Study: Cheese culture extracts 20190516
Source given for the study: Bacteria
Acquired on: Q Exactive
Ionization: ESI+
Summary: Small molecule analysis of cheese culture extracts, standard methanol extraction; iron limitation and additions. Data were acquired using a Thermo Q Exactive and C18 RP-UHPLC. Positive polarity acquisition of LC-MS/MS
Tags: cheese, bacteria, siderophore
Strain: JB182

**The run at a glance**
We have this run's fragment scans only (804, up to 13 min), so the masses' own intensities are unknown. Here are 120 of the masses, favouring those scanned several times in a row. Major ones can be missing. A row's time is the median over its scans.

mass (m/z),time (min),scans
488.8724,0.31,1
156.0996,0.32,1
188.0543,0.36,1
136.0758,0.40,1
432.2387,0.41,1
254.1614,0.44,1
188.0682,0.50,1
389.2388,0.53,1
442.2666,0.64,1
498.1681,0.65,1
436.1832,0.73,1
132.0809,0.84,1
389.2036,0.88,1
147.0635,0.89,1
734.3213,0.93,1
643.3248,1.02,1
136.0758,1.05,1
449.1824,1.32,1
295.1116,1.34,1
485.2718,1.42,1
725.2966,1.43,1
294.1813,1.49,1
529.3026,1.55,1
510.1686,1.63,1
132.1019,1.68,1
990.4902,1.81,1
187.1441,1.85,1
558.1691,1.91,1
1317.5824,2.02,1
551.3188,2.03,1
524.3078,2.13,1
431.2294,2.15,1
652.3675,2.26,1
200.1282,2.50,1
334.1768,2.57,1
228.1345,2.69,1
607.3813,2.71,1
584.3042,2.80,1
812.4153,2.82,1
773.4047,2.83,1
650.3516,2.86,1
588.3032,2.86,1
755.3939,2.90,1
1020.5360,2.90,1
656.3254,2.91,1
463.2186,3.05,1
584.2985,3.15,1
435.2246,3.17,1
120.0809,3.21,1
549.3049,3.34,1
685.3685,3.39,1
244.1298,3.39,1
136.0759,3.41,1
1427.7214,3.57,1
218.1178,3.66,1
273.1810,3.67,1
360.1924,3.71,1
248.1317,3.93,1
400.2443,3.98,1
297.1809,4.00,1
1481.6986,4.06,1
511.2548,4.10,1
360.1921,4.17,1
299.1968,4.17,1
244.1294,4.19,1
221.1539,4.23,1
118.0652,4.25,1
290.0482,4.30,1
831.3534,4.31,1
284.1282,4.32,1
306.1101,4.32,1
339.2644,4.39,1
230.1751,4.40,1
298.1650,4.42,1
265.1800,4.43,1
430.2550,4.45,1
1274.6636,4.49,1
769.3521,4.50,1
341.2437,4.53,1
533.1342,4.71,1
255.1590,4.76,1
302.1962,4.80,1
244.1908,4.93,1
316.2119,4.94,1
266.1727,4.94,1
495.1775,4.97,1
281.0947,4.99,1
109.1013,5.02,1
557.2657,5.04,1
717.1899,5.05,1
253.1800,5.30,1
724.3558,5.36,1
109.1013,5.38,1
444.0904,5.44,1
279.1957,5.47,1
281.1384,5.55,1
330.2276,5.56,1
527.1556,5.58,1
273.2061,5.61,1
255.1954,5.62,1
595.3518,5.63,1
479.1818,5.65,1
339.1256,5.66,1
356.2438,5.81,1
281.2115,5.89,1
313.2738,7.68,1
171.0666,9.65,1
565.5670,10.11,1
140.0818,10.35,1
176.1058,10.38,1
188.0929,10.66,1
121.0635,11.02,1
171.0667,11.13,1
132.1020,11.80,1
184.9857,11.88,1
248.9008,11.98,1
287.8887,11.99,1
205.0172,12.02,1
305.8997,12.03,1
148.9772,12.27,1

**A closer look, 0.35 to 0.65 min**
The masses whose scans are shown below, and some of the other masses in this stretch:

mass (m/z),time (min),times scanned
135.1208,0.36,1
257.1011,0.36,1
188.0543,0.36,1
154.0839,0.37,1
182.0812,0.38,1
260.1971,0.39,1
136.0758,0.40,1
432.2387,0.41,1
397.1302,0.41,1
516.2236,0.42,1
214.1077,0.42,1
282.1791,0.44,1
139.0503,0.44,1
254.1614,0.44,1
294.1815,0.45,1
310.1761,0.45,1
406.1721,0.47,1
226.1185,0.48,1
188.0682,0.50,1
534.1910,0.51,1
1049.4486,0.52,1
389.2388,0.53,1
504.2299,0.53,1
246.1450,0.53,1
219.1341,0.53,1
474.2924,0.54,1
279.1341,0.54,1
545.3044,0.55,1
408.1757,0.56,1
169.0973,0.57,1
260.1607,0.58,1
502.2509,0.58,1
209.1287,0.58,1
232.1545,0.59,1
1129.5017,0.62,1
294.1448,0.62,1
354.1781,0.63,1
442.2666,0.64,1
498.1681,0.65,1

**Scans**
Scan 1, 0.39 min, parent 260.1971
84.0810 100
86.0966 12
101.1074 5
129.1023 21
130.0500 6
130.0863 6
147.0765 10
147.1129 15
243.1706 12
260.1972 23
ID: [M+H]+ of C12H25N3O3: H-Lys-Leu-OH, CC(C)CC(NC(=O)C(N)CCCCN)C(=O)O, or an isomer much like it. Estimated probability 0.95. Class: Carboxylic acids and derivatives.
Ranked candidates for C12H25N3O3 [M+H]+:
  0.47 H-Lys-Leu-OH, CC(C)CC(NC(=O)C(N)CCCCN)C(=O)O
  0.04 Lysyl-Isoleucine, CCC(C)C(NC(=O)C(N)CCCCN)C(=O)O
  0.49 something else
Peak assignments:
  84.0810 = C5H10N+
  86.0966 = C5H12N+
  101.1074 = C5H13N2+
  129.1023 = C6H13N2O+
  130.0500 = C5H8NO3+
  130.0863 = C6H12NO2+
  147.0765 = C5H11N2O3+
  147.1129 = C6H15N2O2+
  243.1706 = C12H23N2O3+
  260.1972 = C12H26N3O3+ precursor

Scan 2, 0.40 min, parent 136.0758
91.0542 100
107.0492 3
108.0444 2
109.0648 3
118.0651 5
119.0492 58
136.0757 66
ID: The ion is C8H10NO+. Possibly formed in the source. Estimated probability 1.00.
Peak assignments:
  91.0542 = C7H7+
  118.0651 = C8H8N+
  119.0492 = C8H7O+
  136.0757 = C8H10NO+ precursor

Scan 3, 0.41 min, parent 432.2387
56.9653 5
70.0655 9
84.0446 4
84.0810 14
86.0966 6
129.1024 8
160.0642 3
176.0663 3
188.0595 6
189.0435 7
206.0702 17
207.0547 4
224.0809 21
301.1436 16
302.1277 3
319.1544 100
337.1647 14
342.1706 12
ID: Likely formula C24H30O6 ([M+NH4]+, ion C24H34NO6+). A better scan would help confirm this. Estimated probability 0.86.
Peak assignments:
  301.1436 = C18H21O4+
  319.1544 = C18H23O5+
  337.1647 = C18H25O6+
  342.1706 = C20H24NO4+

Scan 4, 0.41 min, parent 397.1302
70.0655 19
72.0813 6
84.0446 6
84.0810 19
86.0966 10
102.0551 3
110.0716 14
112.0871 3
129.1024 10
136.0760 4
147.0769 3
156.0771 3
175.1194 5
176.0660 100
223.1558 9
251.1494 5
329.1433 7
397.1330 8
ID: By mass alone: 129.1024 C6H13N2O+, 110.0716 C5H8N3+, 86.0966 C5H12N+, 84.0810 C5H10N+, 84.0446 C4H6NO+, 72.0813 C4H10N+, 70.0655 C4H8N+. Often a marker: 84.0810 (lysine or pipecolate immonium), 70.0655 (proline immonium); isomers are possible.

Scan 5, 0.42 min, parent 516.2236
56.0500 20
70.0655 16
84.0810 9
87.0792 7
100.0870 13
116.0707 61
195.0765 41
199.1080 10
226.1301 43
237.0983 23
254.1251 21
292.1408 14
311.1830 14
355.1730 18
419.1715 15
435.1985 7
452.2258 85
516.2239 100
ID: By mass alone: 116.0707 C5H10NO2+, 100.0870 C4H10N3+, 84.0810 C5H10N+, 70.0655 C4H8N+, 56.0500 C3H6N+. Often a marker: 70.0655 (proline immonium); isomers are possible. Ranked ion formulas (unconfirmed): C20H34N7O7S+, score 0.38.

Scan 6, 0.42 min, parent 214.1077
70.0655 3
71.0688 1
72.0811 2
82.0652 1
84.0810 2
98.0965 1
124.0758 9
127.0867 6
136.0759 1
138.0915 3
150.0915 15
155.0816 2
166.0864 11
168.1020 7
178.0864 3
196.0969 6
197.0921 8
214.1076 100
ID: Likely formula C10H15NO4 ([M+H]+, ion C10H16NO4+). Estimated probability 0.79.
Peak assignments:
  70.0655 = C4H8N+
  72.0811 = C4H10N+
  82.0652 = C5H8N+
  84.0810 = C5H10N+
  98.0965 = C6H12N+
  124.0758 = C7H10NO+
  136.0759 = C8H10NO+
  138.0915 = C8H12NO+
  150.0915 = C9H12NO+
  166.0864 = C9H12NO2+
  168.1020 = C9H14NO2+
  178.0864 = C10H12NO2+
  196.0969 = C10H14NO3+
  214.1076 = C10H16NO4+ precursor

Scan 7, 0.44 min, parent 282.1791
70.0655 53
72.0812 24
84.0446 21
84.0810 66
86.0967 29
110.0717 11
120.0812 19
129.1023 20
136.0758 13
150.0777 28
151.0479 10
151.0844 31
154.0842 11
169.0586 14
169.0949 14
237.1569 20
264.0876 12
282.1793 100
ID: Elutes with scan 1, and the two masses fit one molecule, C12H25N3O3, as [M+H]+ there and [M+Na]+ here. Tentatively H-Lys-Leu-OH, CC(C)CC(NC(=O)C(N)CCCCN)C(=O)O or a related isomer (C12H25N3O3, [M+Na]+). Estimated probability 0.53. Class: Carboxylic acids and derivatives. This ion alone may not settle the call.
Peak assignments:
  70.0655 = C4H8N+
  72.0812 = C4H10N+
  84.0446 = C4H6NO+
  84.0810 = C5H10N+
  86.0967 = C5H12N+
  110.0717 = C5H8N3+
  120.0812 = C8H10N+
  129.1023 = C6H13N2O+
  136.0758 = C8H10NO+
  151.0479 = C5H8N2NaO2+
  151.0844 = C6H12N2NaO+
  154.0842 = C6H13NNaO2+
  169.0586 = C5H10N2NaO3+
  169.0949 = C6H14N2NaO2+
  237.1569 = C11H22N2NaO2+
  282.1793 = C12H25N3NaO3+ precursor

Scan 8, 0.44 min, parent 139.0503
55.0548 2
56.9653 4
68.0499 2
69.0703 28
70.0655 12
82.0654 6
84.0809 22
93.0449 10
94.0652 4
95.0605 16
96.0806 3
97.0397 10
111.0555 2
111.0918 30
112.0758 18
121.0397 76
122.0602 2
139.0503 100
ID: Likely formula C6H6N2O2 ([M+H]+, ion C6H7N2O2+). Estimated probability 0.92.
Ranked candidates for C6H6N2O2 [M+H]+:
  0.14 2-aminonicotinic acid, Nc1ncccc1C(=O)O
  0.13 Urocanic acid, O=C(O)C=Cc1cnc[nH]1
  0.05 4-aminonicotinic acid, Nc1ccncc1C(=O)O
  0.68 something else
Peak assignments:
  93.0449 = C5H5N2+
  95.0605 = C5H7N2+
  97.0397 = C4H5N2O+
  121.0397 = C6H5N2O+
  139.0503 = C6H7N2O2+ precursor

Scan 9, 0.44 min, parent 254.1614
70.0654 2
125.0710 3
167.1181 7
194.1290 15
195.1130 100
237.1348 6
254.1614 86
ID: Tentatively Verpacamide A, NC(N)=NCCCC1NC(=O)C2CCCN2C1=O or a related isomer (C11H19N5O2, [M+H]+). Estimated probability 0.60. Class: Carboxylic acids and derivatives.
Peak assignments:
  167.1181 = C9H15N2O+
  194.1290 = C10H16N3O+
  195.1130 = C10H15N2O2+
  237.1348 = C11H17N4O2+
  254.1614 = C11H20N5O2+ precursor

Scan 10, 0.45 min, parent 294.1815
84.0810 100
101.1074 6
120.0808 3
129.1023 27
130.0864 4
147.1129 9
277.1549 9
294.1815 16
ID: Tentatively Lysylphenylalanine, NCCCCC(N)C(=O)NC(Cc1ccccc1)C(=O)O or a related isomer (C15H23N3O3, [M+H]+). Estimated probability 0.53. Class: Carboxylic acids and derivatives.
Ranked candidates for C15H23N3O3 [M+H]+:
  0.44 Lysylphenylalanine, NCCCCC(N)C(=O)NC(Cc1ccccc1)C(=O)O
  0.06 phenylalanyllysine, NCCCCC(NC(=O)C(N)Cc1ccccc1)C(=O)O
  0.50 something else
Peak assignments:
  84.0810 = C5H10N+
  101.1074 = C5H13N2+
  129.1023 = C6H13N2O+
  147.1129 = C6H15N2O2+
  277.1549 = C15H21N2O3+
  294.1815 = C15H24N3O3+ precursor

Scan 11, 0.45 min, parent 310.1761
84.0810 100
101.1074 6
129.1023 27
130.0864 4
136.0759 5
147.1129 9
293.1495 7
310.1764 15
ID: Tentatively H-Lys-Tyr-OH, NCCCCC(N)C(=O)NC(Cc1ccc(O)cc1)C(=O)O or a related isomer (C15H23N3O4, [M+H]+). Estimated probability 0.58.
Peak assignments:
  84.0810 = C5H10N+
  101.1074 = C5H13N2+
  129.1023 = C6H13N2O+
  130.0864 = C6H12NO2+
  136.0759 = C8H10NO+
  147.1129 = C6H15N2O2+
  293.1495 = C15H21N2O4+
  310.1764 = C15H24N3O4+ precursor

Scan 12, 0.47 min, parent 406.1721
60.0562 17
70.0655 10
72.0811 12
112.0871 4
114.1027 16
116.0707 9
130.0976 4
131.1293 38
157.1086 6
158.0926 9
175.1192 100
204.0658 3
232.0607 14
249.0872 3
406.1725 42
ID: Likely formula C18H23N5O6 ([M+H]+, ion C18H24N5O6+). Estimated probability 0.87. Class: Carboxylic acids and derivatives.
Peak assignments:
  70.0655 = C4H8N+
  72.0811 = C4H10N+
  112.0871 = C5H10N3+
  114.1027 = C5H12N3+
  116.0707 = C5H10NO2+
  130.0976 = C5H12N3O+
  131.1293 = C5H15N4+
  157.1086 = C6H13N4O+
  158.0926 = C6H12N3O2+
  175.1192 = C6H15N4O2+
  232.0607 = C12H10NO4+
  406.1725 = C18H24N5O6+ precursor

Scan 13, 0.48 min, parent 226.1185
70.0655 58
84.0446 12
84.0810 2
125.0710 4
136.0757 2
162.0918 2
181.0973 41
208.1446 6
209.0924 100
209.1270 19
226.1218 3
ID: Likely formula C10H15N3O3 ([M+H]+, ion C10H16N3O3+). Estimated probability 0.86.
Ranked candidates for C10H15N3O3 [M+H]+:
  0.20 NC(=O)CCC1NC(=O)C2CCCN2C1=O (in silico)
  0.04 NC(=O)C1CCC(=O)N2CCCC2C(=O)N1
  0.03 NC(=O)C1CCCN1C(=O)C1CCC(=O)N1
  0.73 something else
Peak assignments:
  70.0655 = C4H8N+
  84.0446 = C4H6NO+
  181.0973 = C9H13N2O2+
  209.0924 = C10H13N2O3+

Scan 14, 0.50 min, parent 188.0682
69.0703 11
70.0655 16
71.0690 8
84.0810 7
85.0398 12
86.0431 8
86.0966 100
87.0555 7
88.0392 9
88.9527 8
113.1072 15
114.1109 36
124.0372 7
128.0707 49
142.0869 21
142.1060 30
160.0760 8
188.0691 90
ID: Ion formula probably C9H11NNaO2+. This ion alone may not settle the call.

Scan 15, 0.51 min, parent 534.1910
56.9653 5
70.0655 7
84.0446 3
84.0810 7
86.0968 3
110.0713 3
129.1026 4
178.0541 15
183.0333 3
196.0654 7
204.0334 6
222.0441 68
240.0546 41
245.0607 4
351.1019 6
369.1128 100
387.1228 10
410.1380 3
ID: By mass alone: 84.0810 C5H10N+, 70.0655 C4H8N+.

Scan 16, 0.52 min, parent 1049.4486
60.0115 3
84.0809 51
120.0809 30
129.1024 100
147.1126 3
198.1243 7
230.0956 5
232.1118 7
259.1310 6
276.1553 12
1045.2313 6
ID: By mass alone: 129.1024 C6H13N2O+, 120.0809 C8H10N+, 84.0809 C5H10N+. Often a marker: 120.0809 (phenylalanine immonium), 84.0809 (lysine or pipecolate immonium); isomers are possible.

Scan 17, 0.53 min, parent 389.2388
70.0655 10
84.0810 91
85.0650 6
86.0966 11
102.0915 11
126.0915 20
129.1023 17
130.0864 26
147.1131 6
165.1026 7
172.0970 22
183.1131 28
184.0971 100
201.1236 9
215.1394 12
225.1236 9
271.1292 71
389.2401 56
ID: Ion formula probably C17H33N4O6+. Estimated probability 0.67.
Ranked candidates for C17H32N4O6 [M+H]+:
  0.16 CC(=O)NC(CCCCNC(=O)CCC(=O)N(O)CCCCCN)C(=O)O (in silico)
  0.84 something else
Peak assignments:
  70.0655 = C4H8N+
  84.0810 = C5H10N+
  85.0650 = C5H9O+
  86.0966 = C5H12N+
  102.0915 = C5H12NO+
  126.0915 = C7H12NO+
  129.1023 = C6H13N2O+
  130.0864 = C6H12NO2+
  147.1131 = C6H15N2O2+
  165.1026 = C9H13N2O+
  172.0970 = C8H14NO3+
  183.1131 = C9H15N2O2+
  184.0971 = C9H14NO3+
  201.1236 = C9H17N2O3+
  215.1394 = C10H19N2O3+
  225.1236 = C11H17N2O3+
  271.1292 = C12H19N2O5+
  389.2401 = C17H33N4O6+ precursor

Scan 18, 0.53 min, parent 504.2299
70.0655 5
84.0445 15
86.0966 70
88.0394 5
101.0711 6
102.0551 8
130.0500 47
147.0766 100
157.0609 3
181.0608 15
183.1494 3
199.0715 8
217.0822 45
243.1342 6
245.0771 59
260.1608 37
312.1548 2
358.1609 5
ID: Likely formula C20H33N5O10 ([M+H]+, ion C20H34N5O10+). Estimated probability 1.00. Class: Polypeptides.
Ranked candidates for C20H33N5O10 [M+H]+:
  0.11 CC(C)CC(NC(=O)C(CCC(=O)O)NC(=O)C(N)CC(=O)O)C(=O)NC(CCC(N)=O)C(=O)O (in silico)
  0.03 CCC(C)C(NC(=O)C(CCC(=O)O)NC(=O)C(N)CC(=O)O)C(=O)NC(CCC(N)=O)C(=O)O (in silico)
  0.86 something else
Peak assignments:
  70.0655 = C4H8N+
  84.0445 = C4H6NO+
  86.0966 = C5H12N+
  88.0394 = C3H6NO2+
  101.0711 = C4H9N2O+
  102.0551 = C4H8NO2+
  130.0500 = C5H8NO3+
  147.0766 = C5H11N2O3+
  181.0608 = C8H9N2O3+
  199.0715 = C8H11N2O4+
  217.0822 = C8H13N2O5+
  243.1342 = C11H19N2O4+
  245.0771 = C9H13N2O6+
  260.1608 = C11H22N3O4+
  358.1609 = C15H24N3O7+

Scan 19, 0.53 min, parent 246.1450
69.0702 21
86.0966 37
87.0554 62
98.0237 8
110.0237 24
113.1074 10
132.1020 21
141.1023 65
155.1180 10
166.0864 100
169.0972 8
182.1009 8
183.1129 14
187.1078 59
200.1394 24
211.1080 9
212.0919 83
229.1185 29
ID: Likely formula C10H19N3O4 ([M+H]+, ion C10H20N3O4+). Estimated probability 1.00. Class: Carboxylic acids and derivatives.
Ranked candidates for C10H19N3O4 [M+H]+:
  0.18 Asparaginyl-Isoleucine, CCC(C)C(NC(=O)C(N)CC(N)=O)C(=O)O
  0.04 Asn-Leu, CC(C)CC(NC(=O)C(N)CC(N)=O)C(=O)O
  0.78 something else
Peak assignments:
  69.0702 = C5H9+
  86.0966 = C5H12N+
  87.0554 = C3H7N2O+
  98.0237 = C4H4NO2+
  110.0237 = C5H4NO2+
  113.1074 = C6H13N2+
  132.1020 = C6H14NO2+
  141.1023 = C7H13N2O+
  155.1180 = C8H15N2O+
  166.0864 = C9H12NO2+
  169.0972 = C8H13N2O2+
  183.1129 = C9H15N2O2+
  187.1078 = C8H15N2O3+
  200.1394 = C9H18N3O2+
  211.1080 = C10H15N2O3+
  229.1185 = C10H17N2O4+

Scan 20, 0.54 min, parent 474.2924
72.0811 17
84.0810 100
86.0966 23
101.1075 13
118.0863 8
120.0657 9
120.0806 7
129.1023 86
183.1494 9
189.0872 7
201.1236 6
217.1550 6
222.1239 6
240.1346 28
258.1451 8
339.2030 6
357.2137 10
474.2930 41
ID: Likely formula C21H39N5O7 ([M+H]+, ion C21H40N5O7+). Estimated probability 0.98.
Ranked candidates for C21H39N5O7 [M+H]+:
  0.19 CC(C)C(NC(=O)C(NC(=O)C(CCC(=O)O)NC(=O)C(N)CCCCN)C(C)C)C(=O)O (in silico)
  0.81 something else
Peak assignments:
  72.0811 = C4H10N+
  84.0810 = C5H10N+
  86.0966 = C5H12N+
  101.1075 = C5H13N2+
  118.0863 = C5H12NO2+
  120.0657 = C4H10NO3+
  120.0806 = C8H10N+
  129.1023 = C6H13N2O+
  183.1494 = C10H19N2O+
  189.0872 = C7H13N2O4+
  201.1236 = C9H17N2O3+
  217.1550 = C10H21N2O3+
  222.1239 = C11H16N3O2+
  240.1346 = C11H18N3O3+
  258.1451 = C11H20N3O4+
  339.2030 = C16H27N4O4+
  357.2137 = C16H29N4O5+
  474.2930 = C21H40N5O7+ precursor

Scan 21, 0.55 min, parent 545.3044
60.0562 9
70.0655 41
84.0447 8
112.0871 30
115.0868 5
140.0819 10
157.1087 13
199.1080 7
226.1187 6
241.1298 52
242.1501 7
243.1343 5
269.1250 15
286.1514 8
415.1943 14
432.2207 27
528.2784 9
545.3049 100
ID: Likely formula C22H40N8O8 ([M+H]+, ion C22H41N8O8+). Estimated probability 0.99. Class: Polypeptides.
Peak assignments:
  70.0655 = C4H8N+
  84.0447 = C4H6NO+
  112.0871 = C5H10N3+
  115.0868 = C5H11N2O+
  140.0819 = C6H10N3O+
  157.1087 = C6H13N4O+
  199.1080 = C9H15N2O3+
  226.1187 = C10H16N3O3+
  241.1298 = C10H17N4O3+
  242.1501 = C11H20N3O3+
  269.1250 = C11H17N4O4+
  286.1514 = C11H20N5O4+
  415.1943 = C16H27N6O7+
  432.2207 = C16H30N7O7+
  528.2784 = C22H38N7O8+
  545.3049 = C22H41N8O8+ precursor

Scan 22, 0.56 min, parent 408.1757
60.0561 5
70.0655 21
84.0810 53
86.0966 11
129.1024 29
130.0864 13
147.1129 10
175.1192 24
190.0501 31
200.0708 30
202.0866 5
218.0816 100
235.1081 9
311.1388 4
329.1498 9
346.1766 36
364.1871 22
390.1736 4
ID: Losses from the precursor: CO2 to 364.1871. By mass alone: 147.1129 C6H15N2O2+, 130.0864 C6H12NO2+, 129.1024 C6H13N2O+, 86.0966 C5H12N+, 84.0810 C5H10N+, 70.0655 C4H8N+. Often a marker: 84.0810 (lysine or pipecolate immonium), 70.0655 (proline immonium); isomers are possible.

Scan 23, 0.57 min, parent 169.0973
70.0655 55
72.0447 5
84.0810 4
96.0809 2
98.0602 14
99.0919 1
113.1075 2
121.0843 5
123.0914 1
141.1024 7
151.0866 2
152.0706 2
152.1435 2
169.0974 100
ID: [M+H]+ of C8H12N2O2, probably Cyclo(-Ala-Pro), CC1N=C(O)C2CCCN2C1=O. Estimated probability 0.70.
Ranked candidates for C8H12N2O2 [M+H]+:
  0.70 Cyclo(-Ala-Pro), CC1N=C(O)C2CCCN2C1=O
  0.30 something else
Peak assignments:
  70.0655 = C4H8N+ pyrrolinium (proline/pyrrolidine immonium)
  72.0447 = C3H6NO+
  84.0810 = C5H10N+
  96.0809 = C6H10N+
  98.0602 = C5H8NO+
  113.1075 = C6H13N2+
  141.1024 = C7H13N2O+
  169.0974 = C8H13N2O2+ precursor

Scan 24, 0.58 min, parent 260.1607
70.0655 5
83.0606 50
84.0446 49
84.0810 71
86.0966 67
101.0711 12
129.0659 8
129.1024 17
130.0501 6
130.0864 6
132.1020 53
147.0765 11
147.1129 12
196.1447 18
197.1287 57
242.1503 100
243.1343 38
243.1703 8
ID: The ion is C11H22N3O4+. Estimated probability 1.00. Class: Carboxylic acids and derivatives.
Peak assignments:
  70.0655 = C4H8N+
  83.0606 = C4H7N2+
  84.0446 = C4H6NO+
  84.0810 = C5H10N+
  86.0966 = C5H12N+
  101.0711 = C4H9N2O+
  129.0659 = C5H9N2O2+
  129.1024 = C6H13N2O+
  130.0501 = C5H8NO3+
  130.0864 = C6H12NO2+
  132.1020 = C6H14NO2+
  147.0765 = C5H11N2O3+
  147.1129 = C6H15N2O2+
  196.1447 = C10H18N3O+
  197.1287 = C10H17N2O2+
  242.1503 = C11H20N3O3+
  243.1343 = C11H19N2O4+

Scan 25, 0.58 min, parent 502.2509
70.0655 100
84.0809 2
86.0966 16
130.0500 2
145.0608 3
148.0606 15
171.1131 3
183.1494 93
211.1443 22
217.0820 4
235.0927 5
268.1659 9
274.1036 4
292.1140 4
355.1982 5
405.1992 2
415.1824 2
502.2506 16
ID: Likely formula C21H35N5O9 ([M+H]+, ion C21H36N5O9+). Estimated probability 1.00.
Ranked candidates for C21H35N5O9 [M+H]+:
  0.07 CCC(C)C(NC(=O)C1CCCN1)C(=O)NCC(=O)NC(CO)C(=O)NC(CCC(=O)O)C(=O)O (in silico)
  0.03 CC(C)CC(NC(=O)C1CCCN1)C(=O)NCC(=O)NC(CO)C(=O)NC(CCC(=O)O)C(=O)O (in silico)
  0.90 something else
Peak assignments:
  70.0655 = C4H8N+
  86.0966 = C5H12N+
  148.0606 = C5H10NO4+
  183.1494 = C10H19N2O+
  211.1443 = C11H19N2O2+
  235.0927 = C8H15N2O6+
  268.1659 = C13H22N3O3+
  274.1036 = C10H16N3O6+
  355.1982 = C16H27N4O5+
  502.2506 = C21H36N5O9+ precursor

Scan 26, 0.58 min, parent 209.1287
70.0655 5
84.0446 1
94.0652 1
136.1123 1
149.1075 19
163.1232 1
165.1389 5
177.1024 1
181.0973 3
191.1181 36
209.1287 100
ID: The ion is C11H17N2O2+. Estimated probability 0.99.
Peak assignments:
  70.0655 = C4H8N+
  149.1075 = C9H13N2+
  165.1389 = C10H17N2+
  181.0973 = C9H13N2O2+
  191.1181 = C11H15N2O+
  209.1287 = C11H17N2O2+ precursor

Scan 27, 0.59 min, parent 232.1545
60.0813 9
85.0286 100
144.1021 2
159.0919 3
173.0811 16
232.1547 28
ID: acylcarnitine; CAR 4:0; C11H21NO4; [M+H]+.
Peak assignments:
  60.0813 = C3H10N+
  85.0286 = C4H5O2+
  173.0811 = C8H13O4+
  232.1547 = C11H22NO4+ precursor

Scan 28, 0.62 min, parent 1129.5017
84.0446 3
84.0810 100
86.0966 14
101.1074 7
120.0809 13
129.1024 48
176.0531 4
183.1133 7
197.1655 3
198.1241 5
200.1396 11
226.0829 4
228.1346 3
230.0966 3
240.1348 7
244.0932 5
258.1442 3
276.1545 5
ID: By mass alone: 129.1024 C6H13N2O+, 120.0809 C8H10N+, 101.1074 C5H13N2+, 86.0966 C5H12N+, 84.0810 C5H10N+. Often a marker: 84.0810 (lysine or pipecolate immonium); isomers are possible.

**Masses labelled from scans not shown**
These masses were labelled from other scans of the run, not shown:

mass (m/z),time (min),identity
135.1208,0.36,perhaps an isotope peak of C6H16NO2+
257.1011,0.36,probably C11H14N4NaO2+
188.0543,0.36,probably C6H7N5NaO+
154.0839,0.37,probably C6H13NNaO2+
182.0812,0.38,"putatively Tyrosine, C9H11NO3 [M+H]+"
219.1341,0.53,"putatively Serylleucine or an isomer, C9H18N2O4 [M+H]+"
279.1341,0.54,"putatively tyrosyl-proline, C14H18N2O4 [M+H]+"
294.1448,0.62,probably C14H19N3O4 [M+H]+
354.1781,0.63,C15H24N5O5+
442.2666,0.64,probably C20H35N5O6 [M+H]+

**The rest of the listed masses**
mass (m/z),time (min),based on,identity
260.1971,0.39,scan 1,"H-Lys-Leu-OH or an isomer, C12H25N3O3 [M+H]+"
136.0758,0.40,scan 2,C8H10NO+
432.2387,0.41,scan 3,probably C24H30O6 [M+NH4]+
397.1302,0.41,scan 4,not assigned
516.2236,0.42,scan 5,not assigned
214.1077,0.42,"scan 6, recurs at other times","probably C10H15NO4 [M+H]+ (perhaps background, or a peak's tail)"
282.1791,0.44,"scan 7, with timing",probably [M+Na]+ of the molecule that gives 260.1971 (H-Lys-Leu-OH or an isomer)
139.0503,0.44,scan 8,probably C6H6N2O2 [M+H]+
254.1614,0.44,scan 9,"tentatively Verpacamide A or an isomer, C11H19N5O2 [M+H]+"
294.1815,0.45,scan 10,"tentatively Lysylphenylalanine or an isomer, C15H23N3O3 [M+H]+"
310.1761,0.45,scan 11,"tentatively H-Lys-Tyr-OH or an isomer, C15H23N3O4 [M+H]+"
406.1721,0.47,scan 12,probably C18H23N5O6 [M+H]+
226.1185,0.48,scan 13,probably C10H15N3O3 [M+H]+
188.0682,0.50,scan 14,tentatively C9H11NNaO2+
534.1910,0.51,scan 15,not assigned
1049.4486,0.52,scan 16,not assigned
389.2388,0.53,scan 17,tentatively C17H33N4O6+
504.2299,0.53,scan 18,probably C20H33N5O10 [M+H]+
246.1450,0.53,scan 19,probably C10H19N3O4 [M+H]+
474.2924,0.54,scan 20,probably C21H39N5O7 [M+H]+
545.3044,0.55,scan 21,probably C22H40N8O8 [M+H]+
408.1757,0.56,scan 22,not assigned
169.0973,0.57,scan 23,"likely Cyclo(-Ala-Pro), C8H12N2O2 [M+H]+"
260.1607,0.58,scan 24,C11H22N3O4+
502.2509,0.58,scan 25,probably C21H35N5O9 [M+H]+
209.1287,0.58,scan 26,C11H17N2O2+
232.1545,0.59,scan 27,"CAR 4:0, C11H21NO4 [M+H]+"
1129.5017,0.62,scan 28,not assigned
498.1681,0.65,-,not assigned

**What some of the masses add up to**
- At 0.39 min, 2 masses probably come from one molecule, H-Lys-Leu-OH or an isomer (C12H25N3O3): 260.1971 [M+H]+ and 282.1791 [M+Na]+.